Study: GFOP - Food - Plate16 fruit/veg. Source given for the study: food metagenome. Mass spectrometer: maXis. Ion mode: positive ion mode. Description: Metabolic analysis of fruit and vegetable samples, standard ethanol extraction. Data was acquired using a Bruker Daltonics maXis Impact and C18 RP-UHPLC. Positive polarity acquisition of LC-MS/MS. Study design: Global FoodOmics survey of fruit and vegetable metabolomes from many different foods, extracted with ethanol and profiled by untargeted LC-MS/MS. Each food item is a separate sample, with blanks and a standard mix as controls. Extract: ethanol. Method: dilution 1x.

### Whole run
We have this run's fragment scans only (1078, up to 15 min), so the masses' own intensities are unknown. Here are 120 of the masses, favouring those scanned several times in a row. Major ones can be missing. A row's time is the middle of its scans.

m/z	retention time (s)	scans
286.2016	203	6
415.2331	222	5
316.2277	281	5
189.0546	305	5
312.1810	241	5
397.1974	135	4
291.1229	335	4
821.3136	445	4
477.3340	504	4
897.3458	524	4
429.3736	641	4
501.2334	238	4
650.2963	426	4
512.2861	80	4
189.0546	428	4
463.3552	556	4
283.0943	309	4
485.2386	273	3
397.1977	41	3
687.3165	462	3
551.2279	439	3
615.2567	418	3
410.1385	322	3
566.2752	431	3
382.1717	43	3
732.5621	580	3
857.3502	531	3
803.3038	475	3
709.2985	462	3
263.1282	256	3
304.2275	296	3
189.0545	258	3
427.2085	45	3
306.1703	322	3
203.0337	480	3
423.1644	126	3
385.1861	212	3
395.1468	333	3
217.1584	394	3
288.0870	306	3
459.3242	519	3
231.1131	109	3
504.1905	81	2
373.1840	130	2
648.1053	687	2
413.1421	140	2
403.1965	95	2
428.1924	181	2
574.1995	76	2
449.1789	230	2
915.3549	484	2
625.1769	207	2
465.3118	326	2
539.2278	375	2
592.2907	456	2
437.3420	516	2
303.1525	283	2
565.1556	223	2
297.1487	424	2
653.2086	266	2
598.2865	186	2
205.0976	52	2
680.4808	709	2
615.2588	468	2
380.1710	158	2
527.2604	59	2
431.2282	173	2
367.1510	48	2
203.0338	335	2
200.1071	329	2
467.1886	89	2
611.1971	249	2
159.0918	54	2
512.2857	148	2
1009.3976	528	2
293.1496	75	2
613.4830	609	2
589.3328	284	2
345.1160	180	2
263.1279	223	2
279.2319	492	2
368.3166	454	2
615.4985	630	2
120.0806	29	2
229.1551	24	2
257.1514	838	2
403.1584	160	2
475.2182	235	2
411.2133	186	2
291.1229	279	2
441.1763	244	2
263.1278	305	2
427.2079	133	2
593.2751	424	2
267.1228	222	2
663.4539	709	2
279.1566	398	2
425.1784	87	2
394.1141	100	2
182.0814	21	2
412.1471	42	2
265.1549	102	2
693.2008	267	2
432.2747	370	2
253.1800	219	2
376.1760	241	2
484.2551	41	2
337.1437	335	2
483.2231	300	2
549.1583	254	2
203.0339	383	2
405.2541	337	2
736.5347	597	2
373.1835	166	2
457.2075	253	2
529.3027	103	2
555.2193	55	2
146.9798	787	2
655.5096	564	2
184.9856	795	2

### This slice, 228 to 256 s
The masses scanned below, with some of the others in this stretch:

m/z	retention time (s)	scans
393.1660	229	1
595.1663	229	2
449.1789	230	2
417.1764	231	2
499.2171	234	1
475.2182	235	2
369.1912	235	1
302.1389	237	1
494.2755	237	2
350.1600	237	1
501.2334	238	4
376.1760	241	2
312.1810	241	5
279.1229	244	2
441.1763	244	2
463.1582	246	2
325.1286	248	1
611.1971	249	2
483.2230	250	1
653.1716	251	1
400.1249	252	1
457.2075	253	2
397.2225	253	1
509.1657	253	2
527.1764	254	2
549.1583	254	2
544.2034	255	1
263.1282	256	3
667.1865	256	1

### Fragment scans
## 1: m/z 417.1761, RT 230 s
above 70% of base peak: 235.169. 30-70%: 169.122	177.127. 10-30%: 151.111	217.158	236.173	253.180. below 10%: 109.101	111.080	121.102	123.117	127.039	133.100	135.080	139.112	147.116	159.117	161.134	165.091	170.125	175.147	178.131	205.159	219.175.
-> Low-mass fragments fit 169.122 C10H17O2+, 159.117 C12H15+, 139.112 C9H15O+, 135.080 C9H11O+, 133.100 C10H13+, 127.039 C6H7O3+, 123.117 C9H15+, 121.102 C9H13+.

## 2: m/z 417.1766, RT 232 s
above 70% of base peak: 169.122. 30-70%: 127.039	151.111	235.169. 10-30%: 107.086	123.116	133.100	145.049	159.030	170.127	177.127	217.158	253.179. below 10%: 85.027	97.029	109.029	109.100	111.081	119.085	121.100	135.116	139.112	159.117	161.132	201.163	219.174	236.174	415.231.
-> Low-mass fragments fit 169.122 C10H17O2+, 161.132 C12H17+, 159.117 C12H15+, 151.111 C10H15O+, 139.112 C9H15O+, 135.116 C10H15+, 127.039 C6H7O3+, 123.116 C9H15+, 119.085 C9H11+, 111.081 C7H11O+, 109.100 C8H13+, 107.086 C8H11+, 97.029 C5H5O2+. Formula candidates: C20H25N4O6+, score 0.27.

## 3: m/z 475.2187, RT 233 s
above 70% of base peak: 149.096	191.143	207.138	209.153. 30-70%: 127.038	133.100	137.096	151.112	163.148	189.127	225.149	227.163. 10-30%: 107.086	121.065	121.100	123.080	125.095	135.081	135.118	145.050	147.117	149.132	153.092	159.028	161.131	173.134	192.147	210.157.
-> Ion C22H35O11+, likely [M+H]+ of C22H34O11; structure open.
Peak assignments: 227.163: C13H23O3+; 225.149: C13H21O3+; 209.153: C13H21O2+; 207.138: C13H19O2+; 191.143: C13H19O+; 189.127: C13H17O+; 163.148: C12H19+; 161.131: C12H17+; 159.028: C6H7O5+; 153.092: C9H13O2+; 151.112: C10H15O+; 149.132: C11H17+; 149.096: C10H13O+; 147.117: C11H15+; 145.050: C6H9O4+; 137.096: C9H13O+; 135.081: C9H11O+; 133.100: C10H13+; 127.038: C6H7O3+; 125.095: C8H13O+; 123.080: C8H11O+; 121.100: C9H13+; 121.065: C8H9O+; 107.086: C8H11+

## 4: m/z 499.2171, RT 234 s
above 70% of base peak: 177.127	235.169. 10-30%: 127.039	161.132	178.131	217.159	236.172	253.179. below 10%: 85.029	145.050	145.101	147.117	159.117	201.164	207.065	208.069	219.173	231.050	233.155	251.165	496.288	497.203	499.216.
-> Best ion formula, uncertain: C24H35O11+.
Peak assignments: 499.216: C24H35O11+ precursor; 253.179: C15H25O3+; 251.165: C15H23O3+; 235.169: C15H23O2+; 231.050: C9H11O7+; 219.173: C15H23O+; 217.159: C15H21O+; 207.065: C11H11O4+; 201.164: C15H21+; 177.127: C12H17O+; 161.132: C12H17+; 159.117: C12H15+; 147.117: C11H15+; 145.101: C11H13+; 145.050: C6H9O4+; 127.039: C6H7O3+; 85.029: C4H5O2+

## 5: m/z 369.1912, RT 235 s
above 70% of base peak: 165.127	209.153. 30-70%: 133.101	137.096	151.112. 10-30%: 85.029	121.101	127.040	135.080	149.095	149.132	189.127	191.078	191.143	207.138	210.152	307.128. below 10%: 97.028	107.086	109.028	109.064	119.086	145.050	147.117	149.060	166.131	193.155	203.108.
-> Ion C19H29O7+, likely [M+H]+ of C19H28O7; structure open.
Peak assignments: 209.153: C13H21O2+ (loss of C6H8O5); 207.138: C13H19O2+ (loss of C6H10O5); 191.143: C13H19O+ (loss of C6H10O6); 189.127: C13H17O+ (loss of C6H12O6); 165.127: C11H17O+; 151.112: C10H15O+; 149.132: C11H17+; 149.095: C10H13O+; 149.060: C9H9O2+; 147.117: C11H15+; 145.050: C6H9O4+; 137.096: C9H13O+; 135.080: C9H11O+; 133.101: C10H13+; 127.040: C6H7O3+; 121.101: C9H13+; 119.086: C9H11+; 109.028: C6H5O2+; 107.086: C8H11+; 97.028: C5H5O2+; 85.029: C4H5O2+

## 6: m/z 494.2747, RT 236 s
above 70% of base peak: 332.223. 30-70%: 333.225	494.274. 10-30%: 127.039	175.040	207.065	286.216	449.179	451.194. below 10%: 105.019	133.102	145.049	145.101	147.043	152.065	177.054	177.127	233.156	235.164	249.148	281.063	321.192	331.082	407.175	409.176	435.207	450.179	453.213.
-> Best ion formula, uncertain: C26H40NO8+.
Peak assignments: 494.274: C26H40NO8+ precursor; 332.223: C20H30NO3+ (loss of C6H10O5); 321.192: C15H29O7+ (loss of C11H11NO); 286.216: C19H28NO+; 249.148: C15H21O3+; 207.065: C11H11O4+; 177.127: C12H17O+; 177.054: C10H9O3+; 147.043: C9H7O2+; 145.101: C11H13+; 145.049: C6H9O4+; 127.039: C6H7O3+; 105.019: C3H5O4+

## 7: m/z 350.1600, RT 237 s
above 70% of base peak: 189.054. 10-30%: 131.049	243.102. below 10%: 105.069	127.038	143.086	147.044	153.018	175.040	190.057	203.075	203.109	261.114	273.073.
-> Ion formula C18H24NO6+; adduct and structure open.
Peak assignments: 243.102: C15H15O3+ (loss of C3H9NO3); 189.054: C11H9O3+ (loss of C7H15NO3); 153.018: C7H5O4+ (loss of C11H19NO2); 147.044: C9H7O2+; 143.086: C11H11+; 131.049: C9H7O+; 127.038: C6H7O3+; 105.069: C8H9+

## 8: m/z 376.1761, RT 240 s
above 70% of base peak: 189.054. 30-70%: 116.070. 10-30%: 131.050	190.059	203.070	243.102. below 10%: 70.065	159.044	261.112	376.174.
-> Ion C20H26NO6+, likely [M+H]+ of C20H25NO6; structure open. Likely class: Coumarins and derivatives.
Peak assignments: 376.174: C20H26NO6+ precursor; 261.112: C15H17O4+ (loss of C5H9NO2); 243.102: C15H15O3+ (loss of C5H11NO3); 203.070: C12H11O3+ (loss of C8H15NO3); 189.054: C11H9O3+ (loss of C9H17NO3); 159.044: C10H7O2+; 131.050: C9H7O+; 116.070: C5H10NO2+; 70.065: C4H8N+

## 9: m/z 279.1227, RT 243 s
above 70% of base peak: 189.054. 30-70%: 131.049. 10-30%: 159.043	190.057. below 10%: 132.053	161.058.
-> Meranzin, C15H18O5, [M+H]+, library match (level 2). SMILES C(c1c(OC)ccc2ccc(=O)oc12)C(O)C(C)(C)O. Compound class: Phenylpropanoids and polyketides > Coumarins and derivatives.
Peak assignments: 189.054: C11H9O3+ (loss of C4H10O2); 159.043: C10H7O2+ (loss of C5H12O3); 131.049: C9H7O+ (loss of C6H12O4)

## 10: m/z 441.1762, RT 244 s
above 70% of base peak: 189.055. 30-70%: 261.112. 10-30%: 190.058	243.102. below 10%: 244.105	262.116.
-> Ion C21H29O10+, likely [M+H]+ of C21H28O10; structure open.
Peak assignments: 261.112: C15H17O4+ (loss of C6H12O6); 243.102: C15H15O3+ (loss of C6H14O7); 189.055: C11H9O3+
Structure candidates for C21H28O10 [M+H]+, most likely first: COc1ccc2ccc(=O)oc2c1CC(O)C(C)(C)OC1OC(CO)C(O)C(O)C1O (0.33); none of these (0.67)

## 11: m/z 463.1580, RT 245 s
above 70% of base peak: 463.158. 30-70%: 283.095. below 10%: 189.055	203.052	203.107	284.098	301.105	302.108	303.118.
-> Appears at about the same time as scan 10, and together they fit one molecule, C21H28O10, as [M+H]+ there and [M+Na]+ here. The ion is then C21H28NaO10+.
Peak assignments: 463.158: C21H28NaO10+ precursor; 301.105: C15H18NaO5+ (loss of C6H10O5); 283.095: C15H16NaO4+ (loss of C6H12O6); 203.107: C13H15O2+; 203.052: C6H12NaO6+; 189.055: C11H9O3+
Structure candidates for C21H28O10 [M+Na]+, most likely first: COc1ccc2ccc(=O)oc2c1CC(O)C(C)(C)OC1OC(CO)C(O)C(O)C1O (0.17); none of these (0.83)

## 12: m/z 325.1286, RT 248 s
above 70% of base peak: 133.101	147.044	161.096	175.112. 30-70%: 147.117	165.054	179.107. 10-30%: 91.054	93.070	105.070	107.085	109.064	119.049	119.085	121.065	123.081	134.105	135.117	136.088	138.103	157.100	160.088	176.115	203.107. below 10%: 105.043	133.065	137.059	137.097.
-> Ion C16H21O7+, likely [M+H]+ of C16H20O7; structure open.
Peak assignments: 203.107: C13H15O2+ (loss of C3H6O5); 179.107: C11H15O2+ (loss of C5H6O5); 175.112: C12H15O+ (loss of C4H6O6); 165.054: C9H9O3+ (loss of C7H12O4); 161.096: C11H13O+ (loss of C5H8O6); 160.088: C11H12O+•; 157.100: C12H13+ (loss of C4H8O7); 147.117: C11H15+ (loss of C5H6O7); 147.044: C9H7O2+ (loss of C7H14O5); 137.059: C8H9O2+ (loss of C8H12O5); 136.088: C9H12O+•; 135.117: C10H15+ (loss of C6H6O7); 133.101: C10H13+ (loss of C6H8O7); 133.065: C9H9O+ (loss of C7H12O6); 123.081: C8H11O+; 121.065: C8H9O+; 119.085: C9H11+; 119.049: C8H7O+; 109.064: C7H9O+; 107.085: C8H11+; 105.070: C8H9+; 93.070: C7H9+; 91.054: C7H7+

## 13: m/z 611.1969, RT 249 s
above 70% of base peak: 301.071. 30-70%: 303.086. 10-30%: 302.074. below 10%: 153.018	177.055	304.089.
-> [M+H]+ of C28H34O15; probably Hesperidin, COc1ccc(C2CC(=O)c3c(O)cc(OC4OC(COC5OC(C)C(O)C(O)C5O)C(O)C(O)C4O)cc3O2)cc1O or a near isomer. Likely class: Flavonoids.
Peak assignments: 303.086: C16H15O6+; 301.071: C16H13O6+; 177.055: C10H9O3+; 153.018: C7H5O4+
Structure candidates for C28H34O15 [M+H]+, most likely first: Hesperidin, COc1ccc(C2CC(=O)c3c(O)cc(OC4OC(COC5OC(C)C(O)C(O)C5O)C(O)C(O)C4O)cc3O2)cc1O (0.43); Neohesperidin, COc1ccc(C2CC(=O)c3c(O)cc(OC4OC(CO)C(O)C(O)C4OC4OC(C)C(O)C(O)C4O)cc3O2)cc1O (0.11); none of these (0.46)

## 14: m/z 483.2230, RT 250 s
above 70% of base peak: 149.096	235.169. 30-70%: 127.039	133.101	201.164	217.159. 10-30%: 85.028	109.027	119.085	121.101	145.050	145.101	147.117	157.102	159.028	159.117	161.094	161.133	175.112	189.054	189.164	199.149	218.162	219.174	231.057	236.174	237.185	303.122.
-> Ion C24H35O10+, likely [M+H]+ of C24H34O10; structure open.
Peak assignments: 303.122: C17H19O5+ (loss of C7H16O5); 237.185: C15H25O2+; 235.169: C15H23O2+; 219.174: C15H23O+; 217.159: C15H21O+; 201.164: C15H21+; 199.149: C15H19+; 189.164: C14H21+; 189.054: C11H9O3+; 175.112: C12H15O+; 161.133: C12H17+; 159.117: C12H15+; 159.028: C6H7O5+; 157.102: C12H13+; 149.096: C10H13O+; 147.117: C11H15+; 145.101: C11H13+; 145.050: C6H9O4+; 133.101: C10H13+; 127.039: C6H7O3+; 121.101: C9H13+; 119.085: C9H11+; 109.027: C6H5O2+; 85.028: C4H5O2+

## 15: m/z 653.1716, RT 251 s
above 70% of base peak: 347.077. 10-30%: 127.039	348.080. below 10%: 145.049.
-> Ion formula C29H33O17+; adduct and structure open.
Peak assignments: 347.077: C17H15O8+; 145.049: C6H9O4+; 127.039: C6H7O3+

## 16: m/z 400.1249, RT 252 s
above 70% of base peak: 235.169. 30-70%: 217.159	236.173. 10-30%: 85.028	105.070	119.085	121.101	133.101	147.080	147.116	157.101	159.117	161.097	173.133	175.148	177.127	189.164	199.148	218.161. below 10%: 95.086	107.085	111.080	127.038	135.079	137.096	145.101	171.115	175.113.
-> Low-mass fragments fit 173.133 C13H17+, 159.117 C12H15+, 157.101 C12H13+, 147.116 C11H15+, 145.101 C11H13+, 137.096 C9H13O+, 133.101 C10H13+, 121.101 C9H13+, 119.085 C9H11+, 111.080 C7H11O+, 107.085 C8H11+, 105.070 C8H9+, 95.086 C7H11+, 85.028 C4H5O2+.

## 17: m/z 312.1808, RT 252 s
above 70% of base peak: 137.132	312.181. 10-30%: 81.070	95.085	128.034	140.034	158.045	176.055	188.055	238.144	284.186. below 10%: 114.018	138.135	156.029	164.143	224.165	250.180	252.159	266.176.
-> Ion C16H26NO5+, likely [M+H]+ of C16H25NO5; structure open.
Peak assignments: 312.181: C16H26NO5+ precursor; 284.186: C15H26NO4+ (loss of CO); 252.159: C14H22NO3+ (loss of C2H4O2); 250.180: C15H24NO2+ (loss of CH2O3); 238.144: C13H20NO3+ (loss of C3H6O2); 224.165: C13H22NO2+ (loss of C3H4O3); 188.055: C7H10NO5+ (loss of C9H16); 176.055: C6H10NO5+ (loss of C10H16); 164.143: C11H18N+ (loss of C5H8O5); 158.045: C6H8NO4+ (loss of C10H18O); 156.029: C6H6NO4+ (loss of C10H20O); 140.034: C6H6NO3+ (loss of C10H20O2); 137.132: C10H17+ (loss of C6H9NO5); 128.034: C5H6NO3+ (loss of C11H20O2); 114.018: C4H4NO3+ (loss of C12H22O2); 95.085: C7H11+; 81.070: C6H9+

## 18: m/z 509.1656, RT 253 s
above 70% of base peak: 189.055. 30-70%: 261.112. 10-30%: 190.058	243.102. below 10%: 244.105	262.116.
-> Ion formula C24H29O12+; adduct and structure open.
Peak assignments: 261.112: C15H17O4+; 243.102: C15H15O3+; 189.055: C11H9O3+

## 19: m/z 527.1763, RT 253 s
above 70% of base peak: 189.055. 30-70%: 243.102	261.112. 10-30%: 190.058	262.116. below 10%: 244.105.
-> Ion formula C24H31O13+; adduct and structure open.
Peak assignments: 261.112: C15H17O4+; 243.102: C15H15O3+; 189.055: C11H9O3+

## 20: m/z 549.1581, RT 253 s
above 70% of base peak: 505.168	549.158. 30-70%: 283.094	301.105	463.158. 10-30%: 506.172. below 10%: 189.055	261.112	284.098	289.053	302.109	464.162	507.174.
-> Ion C24H30NaO13+, likely [M+Na]+ of C24H30O13; structure open.
Peak assignments: 549.158: C24H30NaO13+ precursor; 505.168: C23H30NaO11+ (loss of CO2); 301.105: C15H18NaO5+; 289.053: C9H14NaO9+; 283.094: C15H16NaO4+; 261.112: C15H17O4+; 189.055: C11H9O3+

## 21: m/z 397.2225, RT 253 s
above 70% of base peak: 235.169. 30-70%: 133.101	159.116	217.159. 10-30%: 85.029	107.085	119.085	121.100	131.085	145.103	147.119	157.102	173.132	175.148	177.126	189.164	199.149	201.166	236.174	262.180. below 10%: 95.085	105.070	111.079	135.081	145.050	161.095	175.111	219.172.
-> Ion C21H33O7+, likely [M+H]+ of C21H32O7; structure open.
Peak assignments: 235.169: C15H23O2+ (loss of C6H10O5); 217.159: C15H21O+ (loss of C6H12O6); 189.164: C14H21+; 177.126: C12H17O+; 175.148: C13H19+; 175.111: C12H15O+; 173.132: C13H17+; 161.095: C11H13O+; 159.116: C12H15+; 157.102: C12H13+; 133.101: C10H13+; 131.085: C10H11+; 119.085: C9H11+; 107.085: C8H11+; 105.070: C8H9+; 95.085: C7H11+; 85.029: C4H5O2+

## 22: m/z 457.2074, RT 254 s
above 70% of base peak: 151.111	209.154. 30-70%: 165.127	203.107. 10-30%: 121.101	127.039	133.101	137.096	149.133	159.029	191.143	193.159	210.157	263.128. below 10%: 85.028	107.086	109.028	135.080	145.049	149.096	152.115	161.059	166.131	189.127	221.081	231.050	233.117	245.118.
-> Ion C22H33O10+, likely [M+H]+ of C22H32O10; structure open. Likely class: Fatty Acyls.
Peak assignments: 263.128: C15H19O4+ (loss of C7H14O6); 233.117: C14H17O3+; 231.050: C9H11O7+; 221.081: C12H13O4+; 209.154: C13H21O2+; 203.107: C13H15O2+; 193.159: C13H21O+; 191.143: C13H19O+; 189.127: C13H17O+; 165.127: C11H17O+; 161.059: C10H9O2+; 159.029: C6H7O5+; 151.111: C10H15O+; 149.133: C11H17+; 149.096: C10H13O+; 145.049: C6H9O4+; 137.096: C9H13O+; 135.080: C9H11O+; 133.101: C10H13+; 127.039: C6H7O3+; 121.101: C9H13+; 109.028: C6H5O2+; 107.086: C8H11+; 85.028: C4H5O2+
Structure candidates for C22H32O10 [M+H]+, most likely first: CC1=CC(=O)CC(C)(C)C1C=CC(C)OC1OC(COC(=O)CC(=O)O)C(O)C(O)C1O (in silico) (0.15); none of these (0.85)

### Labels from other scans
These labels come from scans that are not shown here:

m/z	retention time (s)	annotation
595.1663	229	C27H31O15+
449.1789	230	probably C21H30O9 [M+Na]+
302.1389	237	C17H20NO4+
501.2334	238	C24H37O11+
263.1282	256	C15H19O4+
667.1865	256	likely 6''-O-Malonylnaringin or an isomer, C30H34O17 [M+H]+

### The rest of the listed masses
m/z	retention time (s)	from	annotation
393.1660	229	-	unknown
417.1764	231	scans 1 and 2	unknown
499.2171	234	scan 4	tentatively C24H35O11+
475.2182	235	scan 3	probably C22H34O11 [M+H]+
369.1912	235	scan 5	probably C19H28O7 [M+H]+
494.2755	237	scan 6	tentatively C26H40NO8+
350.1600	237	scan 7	C18H24NO6+
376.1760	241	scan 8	probably C20H25NO6 [M+H]+
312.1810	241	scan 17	probably C16H25NO5 [M+H]+
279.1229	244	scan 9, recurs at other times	putatively Meranzin, C15H18O5 [M+H]+ (perhaps background, or a peak's tail)
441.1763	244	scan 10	probably C21H28O10 [M+H]+
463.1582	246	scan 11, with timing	probably [M+Na]+ of the molecule that gives 441.1763 (C21H28O10)
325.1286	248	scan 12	probably C16H20O7 [M+H]+
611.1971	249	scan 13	likely Hesperidin or an isomer, C28H34O15 [M+H]+
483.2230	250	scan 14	probably C24H34O10 [M+H]+
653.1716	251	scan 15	C29H33O17+
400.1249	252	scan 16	unknown
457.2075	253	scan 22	probably C22H32O10 [M+H]+
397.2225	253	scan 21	probably C21H32O7 [M+H]+
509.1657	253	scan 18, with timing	probably [M+H-H2O]+ of the molecule that gives 549.1583 (C24H30O13)
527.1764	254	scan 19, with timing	probably [M+H]+ of the molecule that gives 549.1583 (C24H30O13)
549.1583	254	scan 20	probably C24H30O13 [M+Na]+
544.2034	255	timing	probably [M+NH4]+ of the molecule that gives 549.1583 (C24H30O13)

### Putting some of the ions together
- At 244 s, 2 masses probably come from one molecule, C21H28O10: 441.1763 [M+H]+ and 463.1582 [M+Na]+.
- At 254 s, 4 masses probably come from one molecule, C24H30O13: 549.1583 [M+Na]+, 527.1764 [M+H]+, 544.2034 [M+NH4]+ and 509.1657 [M+H-H2O]+.